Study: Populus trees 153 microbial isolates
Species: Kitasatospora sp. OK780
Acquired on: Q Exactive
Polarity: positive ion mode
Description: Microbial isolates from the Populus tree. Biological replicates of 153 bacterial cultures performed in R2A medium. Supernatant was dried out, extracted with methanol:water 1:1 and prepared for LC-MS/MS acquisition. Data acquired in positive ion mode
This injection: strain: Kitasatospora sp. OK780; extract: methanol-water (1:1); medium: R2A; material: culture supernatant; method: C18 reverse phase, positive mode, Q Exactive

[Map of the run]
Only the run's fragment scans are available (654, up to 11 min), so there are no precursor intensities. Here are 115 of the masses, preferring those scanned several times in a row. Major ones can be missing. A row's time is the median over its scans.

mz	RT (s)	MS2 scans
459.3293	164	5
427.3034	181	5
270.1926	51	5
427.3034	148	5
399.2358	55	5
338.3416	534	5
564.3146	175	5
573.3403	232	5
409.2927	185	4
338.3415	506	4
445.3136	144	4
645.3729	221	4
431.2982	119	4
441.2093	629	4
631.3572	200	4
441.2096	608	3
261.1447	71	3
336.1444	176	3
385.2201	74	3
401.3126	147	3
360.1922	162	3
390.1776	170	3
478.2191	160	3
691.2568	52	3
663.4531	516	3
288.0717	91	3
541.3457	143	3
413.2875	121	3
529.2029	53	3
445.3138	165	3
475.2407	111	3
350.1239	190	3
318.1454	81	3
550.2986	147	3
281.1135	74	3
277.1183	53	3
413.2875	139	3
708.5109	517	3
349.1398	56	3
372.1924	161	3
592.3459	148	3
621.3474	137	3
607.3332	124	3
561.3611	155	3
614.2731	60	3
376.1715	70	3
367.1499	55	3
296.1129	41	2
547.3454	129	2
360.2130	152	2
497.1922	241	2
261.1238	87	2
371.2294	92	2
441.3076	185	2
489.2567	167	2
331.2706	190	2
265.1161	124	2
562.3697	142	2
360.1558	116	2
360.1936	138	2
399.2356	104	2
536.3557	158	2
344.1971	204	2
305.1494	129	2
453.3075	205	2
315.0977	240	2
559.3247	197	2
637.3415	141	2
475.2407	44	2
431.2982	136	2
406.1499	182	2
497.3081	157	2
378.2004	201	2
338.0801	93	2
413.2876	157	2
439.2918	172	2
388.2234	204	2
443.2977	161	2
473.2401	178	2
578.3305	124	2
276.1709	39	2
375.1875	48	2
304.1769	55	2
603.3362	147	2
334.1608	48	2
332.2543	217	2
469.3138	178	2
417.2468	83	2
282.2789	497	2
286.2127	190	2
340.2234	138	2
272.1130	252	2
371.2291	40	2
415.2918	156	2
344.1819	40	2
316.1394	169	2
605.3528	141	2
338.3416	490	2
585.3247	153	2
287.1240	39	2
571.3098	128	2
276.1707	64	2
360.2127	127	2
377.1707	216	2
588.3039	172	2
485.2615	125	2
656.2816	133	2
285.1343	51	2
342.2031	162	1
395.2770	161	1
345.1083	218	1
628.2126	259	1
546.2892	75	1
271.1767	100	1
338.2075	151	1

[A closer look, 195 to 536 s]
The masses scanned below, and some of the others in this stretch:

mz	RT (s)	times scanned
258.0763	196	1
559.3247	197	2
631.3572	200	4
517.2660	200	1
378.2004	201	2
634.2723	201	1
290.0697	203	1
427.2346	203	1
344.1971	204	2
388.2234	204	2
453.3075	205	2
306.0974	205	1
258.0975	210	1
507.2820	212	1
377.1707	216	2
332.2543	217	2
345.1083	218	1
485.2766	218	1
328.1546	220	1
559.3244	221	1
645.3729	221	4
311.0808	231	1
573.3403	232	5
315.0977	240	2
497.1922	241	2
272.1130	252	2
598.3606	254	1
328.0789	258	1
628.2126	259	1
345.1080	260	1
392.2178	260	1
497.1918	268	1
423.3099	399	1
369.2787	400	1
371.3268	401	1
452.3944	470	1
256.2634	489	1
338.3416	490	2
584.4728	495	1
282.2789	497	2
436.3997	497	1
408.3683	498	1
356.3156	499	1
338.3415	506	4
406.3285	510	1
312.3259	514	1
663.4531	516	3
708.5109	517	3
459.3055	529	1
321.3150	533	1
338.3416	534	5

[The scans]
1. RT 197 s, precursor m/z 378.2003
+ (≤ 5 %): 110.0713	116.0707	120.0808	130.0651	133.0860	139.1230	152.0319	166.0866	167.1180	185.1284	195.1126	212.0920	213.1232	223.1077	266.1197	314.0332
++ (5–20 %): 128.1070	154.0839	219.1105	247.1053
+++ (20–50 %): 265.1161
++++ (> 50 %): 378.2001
Ion C17H29N3NaO5+, likely [M+Na]+ of C17H29N3O5; structure open. Estimated probability 0.87.
Peaks: m/z 116.0707 C5H10NO2+; m/z 128.1070 C7H14NO+; m/z 130.0651 C9H8N+; m/z 154.0839 C6H13NNaO2+; m/z 166.0866 C9H12NO2+; m/z 167.1180 C9H15N2O+; m/z 195.1126 C10H15N2O2+; m/z 213.1232 C10H17N2O3+; m/z 219.1105 C10H16N2NaO2+; m/z 247.1053 C11H16N2NaO3+; m/z 265.1161 C11H18N2NaO4+; m/z 378.2001 precursor

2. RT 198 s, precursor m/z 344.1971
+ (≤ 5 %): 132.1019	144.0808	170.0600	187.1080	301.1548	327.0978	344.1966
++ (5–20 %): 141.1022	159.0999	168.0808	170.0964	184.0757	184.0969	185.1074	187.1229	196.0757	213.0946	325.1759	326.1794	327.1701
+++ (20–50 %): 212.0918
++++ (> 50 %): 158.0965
Ion C19H26N3O3+, likely [M+H]+ of C19H25N3O3; structure open. Estimated probability 0.98.
Peaks: m/z 132.1019 C6H14NO2+; m/z 141.1022 C7H13N2O+; m/z 158.0965 C11H12N+; m/z 168.0808 C12H10N+; m/z 170.0964 C12H12N+; m/z 184.0757 C12H10NO+; m/z 184.0969 C9H14NO3+; m/z 185.1074 C12H13N2+; m/z 187.1080 C8H15N2O3+; m/z 187.1229 C12H15N2+; m/z 196.0757 C13H10NO+; m/z 327.1701 C19H23N2O3+; m/z 344.1966 precursor

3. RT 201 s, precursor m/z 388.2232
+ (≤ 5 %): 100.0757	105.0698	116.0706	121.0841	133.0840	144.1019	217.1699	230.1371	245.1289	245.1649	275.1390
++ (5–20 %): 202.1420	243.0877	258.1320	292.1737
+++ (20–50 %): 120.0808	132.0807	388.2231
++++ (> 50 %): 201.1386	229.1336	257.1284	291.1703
Ion C21H30N3O4+, likely [M+H]+ of C21H29N3O4; structure open. Estimated probability 0.87.
Peaks: m/z 132.0807 C9H10N+; m/z 201.1386 C13H17N2+; m/z 229.1336 C14H17N2O+; m/z 257.1284 C15H17N2O2+; m/z 291.1703 C16H23N2O3+; m/z 388.2231 precursor

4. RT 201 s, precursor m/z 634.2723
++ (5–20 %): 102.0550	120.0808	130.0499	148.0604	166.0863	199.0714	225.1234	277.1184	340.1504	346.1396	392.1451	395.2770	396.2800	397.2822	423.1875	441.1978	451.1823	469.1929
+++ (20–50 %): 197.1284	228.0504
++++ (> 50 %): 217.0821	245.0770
Ion C29H40N5O11+, likely [M+H]+ of C29H39N5O11; structure open. Estimated probability 0.98.
Peaks: m/z 102.0550 C4H8NO2+; m/z 130.0499 C5H8NO3+; m/z 148.0604 C5H10NO4+; m/z 166.0863 C9H12NO2+; m/z 197.1284 C10H17N2O2+; m/z 199.0714 C8H11N2O4+; m/z 217.0821 C8H13N2O5+; m/z 225.1234 C11H17N2O3+; m/z 228.0504 C9H10NO6+; m/z 245.0770 C9H13N2O6+; m/z 277.1184 C14H17N2O4+; m/z 340.1504 C15H22N3O6+; m/z 346.1396 C17H20N3O5+; m/z 392.1451 C18H22N3O7+; m/z 441.1978 C19H29N4O8+; m/z 451.1823 C20H27N4O8+; m/z 469.1929 C20H29N4O9+

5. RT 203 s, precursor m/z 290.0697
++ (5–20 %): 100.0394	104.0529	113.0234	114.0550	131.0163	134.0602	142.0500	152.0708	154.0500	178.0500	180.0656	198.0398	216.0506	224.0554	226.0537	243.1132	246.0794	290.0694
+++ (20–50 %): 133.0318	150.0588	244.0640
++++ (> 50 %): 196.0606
Ion C11H16NO6S+, likely [M+H]+ of C11H15NO6S; structure open. Estimated probability 0.88.
Peaks: m/z 100.0394 C4H6NO2+; m/z 104.0529 C4H10NS+; m/z 113.0234 C5H5O3+; m/z 114.0550 C5H8NO2+; m/z 131.0163 C5H7O2S+; m/z 133.0318 C5H9O2S+; m/z 134.0602 C8H8NO+; m/z 142.0500 C6H8NO3+; m/z 150.0588 C5H12NO2S+; m/z 152.0708 C8H10NO2+; m/z 154.0500 C7H8NO3+; m/z 178.0500 C9H8NO3+; m/z 180.0656 C9H10NO3+; m/z 196.0606 C9H10NO4+; m/z 198.0398 C8H8NO5+; m/z 216.0506 C8H10NO6+; m/z 224.0554 C10H10NO5+; m/z 226.0537 C10H12NO3S+; m/z 244.0640 C10H14NO4S+; m/z 246.0794 C10H16NO4S+; m/z 290.0694 precursor

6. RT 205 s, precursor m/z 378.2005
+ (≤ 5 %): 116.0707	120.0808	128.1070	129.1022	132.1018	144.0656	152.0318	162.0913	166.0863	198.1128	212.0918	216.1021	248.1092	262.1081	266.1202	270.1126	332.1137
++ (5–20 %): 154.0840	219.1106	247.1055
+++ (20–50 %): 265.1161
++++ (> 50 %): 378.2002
Ion C17H29N3NaO5+, likely [M+Na]+ of C17H29N3O5; structure open. Estimated probability 0.96.
Peaks: m/z 116.0707 C5H10NO2+; m/z 144.0656 C6H10NO3+; m/z 154.0840 C6H13NNaO2+; m/z 166.0863 C9H12NO2+; m/z 198.1128 C10H16NO3+; m/z 219.1106 C10H16N2NaO2+; m/z 247.1055 C11H16N2NaO3+; m/z 265.1161 C11H18N2NaO4+; m/z 378.2002 precursor
Ranked candidates for C17H29N3O5 [M+Na]+: CC(C)CC(NC(=O)C(CC(C)C)NC(=O)C1CCC(=O)N1)C(=O)O (in silico), p=0.05; CCC(C)C(NC(=O)C1CCC(=O)N1)C(=O)NC(CC(C)C)C(=O)O (in silico), p=0.04; CCC(C)C(NC(=O)C(NC(=O)C1CCC(=O)N1)C(C)CC)C(=O)O (in silico), p=0.03; CCC(C)C(NC(=O)C(CC(C)C)NC(=O)C1CCC(=O)N1)C(=O)O (in silico), p=0.03; not listed, p=0.85

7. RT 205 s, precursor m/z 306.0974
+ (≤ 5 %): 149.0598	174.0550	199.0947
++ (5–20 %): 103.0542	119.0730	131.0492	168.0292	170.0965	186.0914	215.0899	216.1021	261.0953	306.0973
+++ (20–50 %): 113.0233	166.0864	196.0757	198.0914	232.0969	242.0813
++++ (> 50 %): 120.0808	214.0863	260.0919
Ion C15H16NO6+, likely [M+H]+ of C15H15NO6; structure open. Estimated probability 0.92.
Peaks: m/z 103.0542 C8H7+; m/z 113.0233 C5H5O3+; m/z 131.0492 C9H7O+; m/z 166.0864 C9H12NO2+; m/z 168.0292 C7H6NO4+; m/z 170.0965 C12H12N+; m/z 186.0914 C12H12NO+; m/z 196.0757 C13H10NO+; m/z 198.0914 C13H12NO+; m/z 214.0863 C13H12NO2+; m/z 216.1021 C13H14NO2+; m/z 232.0969 C13H14NO3+; m/z 242.0813 C14H12NO3+; m/z 260.0919 C14H14NO4+; m/z 306.0973 precursor

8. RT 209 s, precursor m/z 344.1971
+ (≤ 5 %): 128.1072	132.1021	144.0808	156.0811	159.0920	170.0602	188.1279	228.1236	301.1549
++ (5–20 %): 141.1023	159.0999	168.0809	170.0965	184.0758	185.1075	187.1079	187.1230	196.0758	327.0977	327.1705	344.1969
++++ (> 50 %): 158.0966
Ion C19H26N3O3+, likely [M+H]+ of C19H25N3O3; structure open. Estimated probability 0.99.
Peaks: m/z 132.1021 C6H14NO2+; m/z 141.1023 C7H13N2O+; m/z 144.0808 C10H10N+; m/z 158.0966 C11H12N+; m/z 168.0809 C12H10N+; m/z 170.0965 C12H12N+; m/z 184.0758 C12H10NO+; m/z 185.1075 C12H13N2+; m/z 187.1079 C8H15N2O3+; m/z 187.1230 C12H15N2+; m/z 196.0758 C13H10NO+; m/z 327.1705 C19H23N2O3+; m/z 344.1969 precursor
Ranked candidates for C19H25N3O3 [M+H]+: CCC(C)C(NC(=O)C1Cc2c([nH]c3ccccc23)C(C)N1)C(=O)O (in silico), p=0.11; CC(C)CC(NC(=O)C1Cc2c([nH]c3ccccc23)C(C)N1)C(=O)O (in silico), p=0.03; not listed, p=0.86

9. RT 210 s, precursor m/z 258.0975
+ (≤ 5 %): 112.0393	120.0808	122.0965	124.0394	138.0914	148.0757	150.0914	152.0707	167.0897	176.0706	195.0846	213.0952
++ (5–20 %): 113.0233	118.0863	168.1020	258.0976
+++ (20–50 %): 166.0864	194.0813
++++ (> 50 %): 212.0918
Ion C11H16NO6+, likely [M+H]+ of C11H15NO6; structure open. Estimated probability 0.94. Likely class: Carboxylic acids and derivatives.
Peaks: m/z 113.0233 C5H5O3+; m/z 118.0863 C5H12NO2+; m/z 166.0864 C9H12NO2+; m/z 168.1020 C9H14NO2+; m/z 194.0813 C10H12NO3+; m/z 212.0918 C10H14NO4+; m/z 258.0976 precursor

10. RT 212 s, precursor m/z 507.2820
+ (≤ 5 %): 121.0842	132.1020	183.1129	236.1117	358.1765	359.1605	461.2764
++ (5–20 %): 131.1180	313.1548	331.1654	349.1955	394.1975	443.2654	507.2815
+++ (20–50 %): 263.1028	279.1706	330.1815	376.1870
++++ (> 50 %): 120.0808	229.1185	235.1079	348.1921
Ion C25H39N4O7+, likely [M+H]+ of C25H38N4O7; structure open. Estimated probability 1.00. Likely class: Polypeptides.
Peaks: m/z 131.1180 C6H15N2O+; m/z 132.1020 C6H14NO2+; m/z 183.1129 C9H15N2O2+; m/z 229.1185 C10H17N2O4+; m/z 235.1079 C12H15N2O3+; m/z 263.1028 C13H15N2O4+; m/z 279.1706 C15H23N2O3+; m/z 313.1548 C18H21N2O3+; m/z 330.1815 C18H24N3O3+; m/z 331.1654 C18H23N2O4+; m/z 348.1921 C18H26N3O4+; m/z 358.1765 C19H24N3O4+; m/z 359.1605 C19H23N2O5+; m/z 376.1870 C19H26N3O5+; m/z 394.1975 C19H28N3O6+; m/z 443.2654 C24H35N4O4+; m/z 461.2764 C24H37N4O5+; m/z 507.2815 precursor

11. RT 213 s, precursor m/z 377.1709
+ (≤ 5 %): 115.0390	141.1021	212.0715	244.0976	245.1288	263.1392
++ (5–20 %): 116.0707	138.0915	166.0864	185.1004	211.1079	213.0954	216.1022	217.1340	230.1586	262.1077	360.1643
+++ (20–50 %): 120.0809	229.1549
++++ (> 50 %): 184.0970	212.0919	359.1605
Ion C19H25N2O6+, likely [M+H]+ of C19H24N2O6; structure open. Estimated probability 0.97. Likely class: Carboxylic acids and derivatives.
Peaks: m/z 115.0390 C5H7O3+; m/z 116.0707 C5H10NO2+; m/z 138.0915 C8H12NO+; m/z 166.0864 C9H12NO2+; m/z 184.0970 C9H14NO3+; m/z 211.1079 C10H15N2O3+; m/z 212.0715 C13H10NO2+; m/z 212.0919 C10H14NO4+; m/z 216.1022 C13H14NO2+; m/z 217.1340 C13H17N2O+; m/z 229.1549 C11H21N2O3+; m/z 262.1077 C14H16NO4+; m/z 359.1605 C19H23N2O5+
Ranked candidates for C19H24N2O6 [M+H]+: O=C(O)CCCC(=O)N1CCCC1C(=O)NC(Cc1ccccc1)C(=O)O (in silico), p=0.16; not listed, p=0.84

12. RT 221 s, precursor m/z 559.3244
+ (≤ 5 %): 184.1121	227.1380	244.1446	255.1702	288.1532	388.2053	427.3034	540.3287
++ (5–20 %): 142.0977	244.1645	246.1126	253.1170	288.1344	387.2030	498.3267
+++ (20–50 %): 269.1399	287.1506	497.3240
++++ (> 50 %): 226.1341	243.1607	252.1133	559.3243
Low-mass fragments fit 142.0977 C6H12N3O+. Candidate ion formulas, none certain: C28H43N6O6+ 0.43.

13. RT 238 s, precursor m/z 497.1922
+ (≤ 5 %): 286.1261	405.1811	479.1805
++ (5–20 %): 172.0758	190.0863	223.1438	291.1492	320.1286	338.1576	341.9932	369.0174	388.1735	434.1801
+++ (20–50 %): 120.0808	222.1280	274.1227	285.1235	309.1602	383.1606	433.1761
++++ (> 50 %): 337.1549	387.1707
Ion formula C26H29N2O8+; adduct and structure open. Estimated probability 0.97.
Peaks: m/z 172.0758 C11H10NO+; m/z 190.0863 C11H12NO2+; m/z 222.1280 C16H16N+; m/z 223.1438 C12H19N2O2+; m/z 274.1227 C19H16NO+; m/z 285.1235 C16H17N2O3+; m/z 291.1492 C19H19N2O+; m/z 309.1602 C19H21N2O2+; m/z 320.1286 C20H18NO3+; m/z 337.1549 C20H21N2O3+; m/z 383.1606 C21H23N2O5+; m/z 387.1707 C24H23N2O3+; m/z 433.1761 C25H25N2O5+; m/z 479.1805 C26H27N2O7+

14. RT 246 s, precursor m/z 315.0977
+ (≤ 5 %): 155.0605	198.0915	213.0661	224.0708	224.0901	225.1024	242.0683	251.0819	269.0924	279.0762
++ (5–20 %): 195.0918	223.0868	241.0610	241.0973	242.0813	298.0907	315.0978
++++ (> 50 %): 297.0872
Ion C16H15N2O5+, likely [M+H]+ of C16H14N2O5; structure open. Estimated probability 0.97.
Peaks: m/z 195.0918 C13H11N2+; m/z 223.0868 C14H11N2O+; m/z 241.0610 C13H9N2O3+; m/z 241.0973 C14H13N2O2+; m/z 242.0813 C14H12NO3+; m/z 269.0924 C15H13N2O3+; m/z 297.0872 C16H13N2O4+; m/z 315.0978 precursor

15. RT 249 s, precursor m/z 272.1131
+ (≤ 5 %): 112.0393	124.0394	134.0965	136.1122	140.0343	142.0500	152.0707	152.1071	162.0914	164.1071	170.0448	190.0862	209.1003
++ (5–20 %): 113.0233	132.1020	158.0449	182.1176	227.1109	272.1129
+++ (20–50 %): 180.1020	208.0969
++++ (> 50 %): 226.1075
Ion C12H18NO6+, likely [M+H]+ of C12H17NO6; structure open. Estimated probability 0.95.
Peaks: m/z 113.0233 C5H5O3+; m/z 132.1020 C6H14NO2+; m/z 158.0449 C6H8NO4+; m/z 162.0914 C10H12NO+; m/z 180.1020 C10H14NO2+; m/z 182.1176 C10H16NO2+; m/z 208.0969 C11H14NO3+; m/z 226.1075 C11H16NO4+; m/z 272.1129 precursor

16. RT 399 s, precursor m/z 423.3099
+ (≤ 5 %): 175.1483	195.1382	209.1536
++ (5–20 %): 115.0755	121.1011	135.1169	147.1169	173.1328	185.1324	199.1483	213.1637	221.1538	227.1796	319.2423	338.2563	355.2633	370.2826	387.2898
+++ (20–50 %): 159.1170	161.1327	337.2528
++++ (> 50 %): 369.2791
Tentatively Cholic Acid, Methyl Ester, COC(=O)CCC(C)C1CCC2C3C(O)CC4CC(O)CCC4(C)C3CC(O)C12C or a related isomer (C25H42O5, [M+H]+). Estimated probability 0.62.
Peaks: m/z 115.0755 C6H11O2+; m/z 121.1011 C9H13+; m/z 135.1169 C10H15+; m/z 147.1169 C11H15+; m/z 159.1170 C12H15+; m/z 161.1327 C12H17+; m/z 173.1328 C13H17+; m/z 175.1483 C13H19+; m/z 185.1324 C14H17+; m/z 195.1382 C12H19O2+; m/z 199.1483 C15H19+; m/z 209.1536 C13H21O2+; m/z 213.1637 C16H21+; m/z 221.1538 C14H21O2+; m/z 227.1796 C17H23+; m/z 319.2423 C24H31+; m/z 337.2528 C24H33O+; m/z 355.2633 C24H35O2+; m/z 369.2791 C25H37O2+; m/z 387.2898 C25H39O3+

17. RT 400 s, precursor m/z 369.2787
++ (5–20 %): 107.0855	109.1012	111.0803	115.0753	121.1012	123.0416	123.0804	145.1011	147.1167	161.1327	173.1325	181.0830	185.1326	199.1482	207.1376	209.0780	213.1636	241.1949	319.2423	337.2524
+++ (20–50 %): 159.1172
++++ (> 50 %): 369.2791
Ion C25H37O2+, likely [M+H-2H2O]+ of C25H40O4; structure open. Estimated probability 0.84.
Peaks: m/z 107.0855 C8H11+; m/z 109.1012 C8H13+; m/z 111.0803 C7H11O+; m/z 115.0753 C6H11O2+; m/z 121.1012 C9H13+; m/z 123.0804 C8H11O+; m/z 145.1011 C11H13+; m/z 147.1167 C11H15+; m/z 159.1172 C12H15+; m/z 161.1327 C12H17+; m/z 173.1325 C13H17+; m/z 185.1326 C14H17+; m/z 199.1482 C15H19+; m/z 207.1376 C13H19O2+; m/z 213.1636 C16H21+; m/z 241.1949 C18H25+; m/z 319.2423 C24H31+; m/z 337.2524 C24H33O+; m/z 369.2791 precursor
Ranked candidates for C25H40O4 [M+H-2H2O]+: COC(=O)CCC(C)C1CCC2C3C(O)CC4C=C(O)CCC4(C)C3CCC12C, p=0.16; COC(=O)CCC(C)C1CCC2C3CC=C4C(O)C(O)CCC4(C)C3CCC12C, p=0.04; COC(=O)CCC(C)C1CCC2C3CC(=O)C4CC(O)CCC4(C)C3CCC12C, p=0.03; not listed, p=0.77

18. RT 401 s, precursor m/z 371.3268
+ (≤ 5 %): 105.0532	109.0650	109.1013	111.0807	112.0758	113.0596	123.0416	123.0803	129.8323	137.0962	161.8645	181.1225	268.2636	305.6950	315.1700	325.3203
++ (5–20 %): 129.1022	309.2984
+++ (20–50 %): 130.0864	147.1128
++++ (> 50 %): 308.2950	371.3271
Ion formula C21H43N2O3+; adduct and structure open. Estimated probability 1.00. Likely class: Carboxylic acids and derivatives.
Peaks: m/z 130.0864 C6H12NO2+; m/z 147.1128 C6H15N2O2+; m/z 308.2950 C20H38NO+; m/z 371.3271 precursor

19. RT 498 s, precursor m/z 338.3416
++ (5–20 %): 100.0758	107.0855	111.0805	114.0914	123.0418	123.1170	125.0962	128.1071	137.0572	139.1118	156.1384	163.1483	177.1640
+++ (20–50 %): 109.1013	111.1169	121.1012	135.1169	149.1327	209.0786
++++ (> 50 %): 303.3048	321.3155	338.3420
Level 3: C22H43NO | [M+H]+ | FA 22:1 amide or isomer. The chain is known only by its carbons and double bonds.
Peaks: m/z 109.1013 C8H13+; m/z 111.1169 C8H15+; m/z 114.0914 C6H12NO+; m/z 121.1012 C9H13+; m/z 123.1170 C9H15+; m/z 128.1071 C7H14NO+; m/z 135.1169 C10H15+; m/z 139.1118 C9H15O+; m/z 149.1327 C11H17+; m/z 156.1384 C9H18NO+; m/z 163.1483 C12H19+; m/z 177.1640 C13H21+; m/z 303.3048 C22H39+; m/z 321.3155 C22H41O+; m/z 338.3420 precursor

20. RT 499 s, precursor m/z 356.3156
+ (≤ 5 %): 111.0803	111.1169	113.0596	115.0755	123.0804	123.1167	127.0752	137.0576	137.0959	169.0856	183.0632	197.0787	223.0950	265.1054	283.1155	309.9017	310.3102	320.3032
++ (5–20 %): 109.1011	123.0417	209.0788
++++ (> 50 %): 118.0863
Level 3: C21H41NO3 | [M+H]+ | CCCCCCCCCCCCCCCC(=O)NC(C(=O)O)C(C)C or isomer Chain isomers are possible.
Peaks: m/z 109.1011 C8H13+; m/z 118.0863 C5H12NO2+; m/z 123.1167 C9H15+; m/z 137.0959 C9H13O+; m/z 310.3102 C20H40NO+

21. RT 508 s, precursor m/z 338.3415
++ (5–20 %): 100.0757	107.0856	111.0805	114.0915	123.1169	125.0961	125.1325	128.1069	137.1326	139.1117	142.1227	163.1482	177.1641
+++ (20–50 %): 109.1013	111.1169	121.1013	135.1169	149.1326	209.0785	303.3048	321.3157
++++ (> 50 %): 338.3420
Tentative: FA 22:1 amide (C22H43NO, [M+H]+).
Peaks: m/z 100.0757 C5H10NO+; m/z 107.0856 C8H11+; m/z 109.1013 C8H13+; m/z 111.1169 C8H15+; m/z 114.0915 C6H12NO+; m/z 121.1013 C9H13+; m/z 123.1169 C9H15+; m/z 125.0961 C8H13O+; m/z 128.1069 C7H14NO+; m/z 135.1169 C10H15+; m/z 137.1326 C10H17+; m/z 139.1117 C9H15O+; m/z 142.1227 C8H16NO+; m/z 149.1326 C11H17+; m/z 163.1482 C12H19+; m/z 177.1641 C13H21+; m/z 303.3048 C22H39+; m/z 321.3157 C22H41O+; m/z 338.3420 precursor

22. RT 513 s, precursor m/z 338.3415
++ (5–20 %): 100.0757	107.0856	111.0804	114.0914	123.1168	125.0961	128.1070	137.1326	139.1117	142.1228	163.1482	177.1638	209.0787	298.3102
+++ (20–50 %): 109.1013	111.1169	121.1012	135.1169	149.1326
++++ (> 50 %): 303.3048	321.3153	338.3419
Level 3: C22H43NO | [M+H]+ | FA 22:1 amide or isomer. Double-bond position and branching are not determined.
Peaks: m/z 109.1013 C8H13+; m/z 111.1169 C8H15+; m/z 114.0914 C6H12NO+; m/z 121.1012 C9H13+; m/z 123.1168 C9H15+; m/z 128.1070 C7H14NO+; m/z 135.1169 C10H15+; m/z 137.1326 C10H17+; m/z 139.1117 C9H15O+; m/z 142.1228 C8H16NO+; m/z 149.1326 C11H17+; m/z 163.1482 C12H19+; m/z 177.1638 C13H21+; m/z 303.3048 C22H39+; m/z 321.3153 C22H41O+; m/z 338.3419 precursor

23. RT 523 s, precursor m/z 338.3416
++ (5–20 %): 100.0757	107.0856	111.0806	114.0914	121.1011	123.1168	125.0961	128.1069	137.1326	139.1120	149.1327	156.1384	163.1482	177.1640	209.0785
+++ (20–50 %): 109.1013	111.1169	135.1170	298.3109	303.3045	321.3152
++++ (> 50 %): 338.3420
Tentative: FA 22:1 amide (C22H43NO, [M+H]+).
Peaks: m/z 100.0757 C5H10NO+; m/z 107.0856 C8H11+; m/z 109.1013 C8H13+; m/z 111.1169 C8H15+; m/z 114.0914 C6H12NO+; m/z 121.1011 C9H13+; m/z 123.1168 C9H15+; m/z 125.0961 C8H13O+; m/z 128.1069 C7H14NO+; m/z 135.1170 C10H15+; m/z 137.1326 C10H17+; m/z 139.1120 C9H15O+; m/z 149.1327 C11H17+; m/z 156.1384 C9H18NO+; m/z 163.1482 C12H19+; m/z 177.1640 C13H21+; m/z 303.3045 C22H39+; m/z 321.3152 C22H41O+; m/z 338.3420 precursor

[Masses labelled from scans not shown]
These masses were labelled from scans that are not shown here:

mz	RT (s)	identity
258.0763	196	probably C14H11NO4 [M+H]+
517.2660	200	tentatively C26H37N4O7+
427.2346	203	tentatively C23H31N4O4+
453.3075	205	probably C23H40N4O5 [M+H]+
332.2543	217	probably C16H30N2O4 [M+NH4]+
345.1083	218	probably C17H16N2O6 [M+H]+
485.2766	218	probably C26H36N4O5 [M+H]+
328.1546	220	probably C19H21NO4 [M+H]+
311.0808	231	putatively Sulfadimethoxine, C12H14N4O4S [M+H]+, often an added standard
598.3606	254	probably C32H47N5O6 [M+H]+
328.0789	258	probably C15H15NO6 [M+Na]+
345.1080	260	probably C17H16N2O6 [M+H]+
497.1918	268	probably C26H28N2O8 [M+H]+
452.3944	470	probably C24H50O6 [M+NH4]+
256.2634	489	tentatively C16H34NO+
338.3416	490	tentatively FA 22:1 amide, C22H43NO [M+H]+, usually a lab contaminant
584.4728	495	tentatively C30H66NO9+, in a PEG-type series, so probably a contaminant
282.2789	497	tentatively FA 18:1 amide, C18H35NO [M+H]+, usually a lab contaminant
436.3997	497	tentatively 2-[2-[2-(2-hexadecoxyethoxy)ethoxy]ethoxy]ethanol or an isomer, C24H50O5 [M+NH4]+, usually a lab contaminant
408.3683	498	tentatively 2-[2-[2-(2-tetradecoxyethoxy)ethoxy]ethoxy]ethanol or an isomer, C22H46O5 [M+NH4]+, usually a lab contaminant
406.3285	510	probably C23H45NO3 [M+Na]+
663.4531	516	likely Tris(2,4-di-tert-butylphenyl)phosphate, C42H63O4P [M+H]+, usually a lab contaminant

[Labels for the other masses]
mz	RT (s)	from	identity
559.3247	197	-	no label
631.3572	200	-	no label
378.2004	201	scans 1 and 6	probably C17H29N3O5 [M+Na]+
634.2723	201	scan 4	probably C29H39N5O11 [M+H]+
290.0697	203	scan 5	probably C11H15NO6S [M+H]+
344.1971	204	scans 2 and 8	probably C19H25N3O3 [M+H]+
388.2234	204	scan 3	probably C21H29N3O4 [M+H]+
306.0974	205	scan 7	probably C15H15NO6 [M+H]+
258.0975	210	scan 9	probably C11H15NO6 [M+H]+
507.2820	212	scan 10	probably C25H38N4O7 [M+H]+
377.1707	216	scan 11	probably C19H24N2O6 [M+H]+
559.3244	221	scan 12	no label
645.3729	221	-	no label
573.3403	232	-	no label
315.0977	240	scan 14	probably C16H14N2O5 [M+H]+
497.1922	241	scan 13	C26H29N2O8+
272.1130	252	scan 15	probably C12H17NO6 [M+H]+
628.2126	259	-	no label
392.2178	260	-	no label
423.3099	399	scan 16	tentatively Cholic Acid, Methyl Ester or an isomer, C25H42O5 [M+H]+
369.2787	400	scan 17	probably C25H40O4 [M+H-2H2O]+
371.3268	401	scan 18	C21H43N2O3+
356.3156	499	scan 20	tentatively CCCCCCCCCCCCCCCC(=O)NC(C(=O)O)C(C)C or an isomer, C21H41NO3 [M+H]+
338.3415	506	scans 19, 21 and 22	tentatively FA 22:1 amide or an isomer, C22H43NO [M+H]+, usually a lab contaminant
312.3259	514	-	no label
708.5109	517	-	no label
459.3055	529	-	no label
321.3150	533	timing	probably [M+H-NH3]+ of the molecule that gives 338.3416 (tentatively FA 22:1 amide or an isomer), usually a lab contaminant
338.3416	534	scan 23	tentatively FA 22:1 amide or an isomer, C22H43NO [M+H]+, usually a lab contaminant

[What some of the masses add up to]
- At 534 s, 2 masses probably come from one molecule, tentatively FA 22:1 amide or an isomer (C22H43NO), usually a lab contaminant: 338.3416 [M+H]+ and 321.3150 [M+H-NH3]+.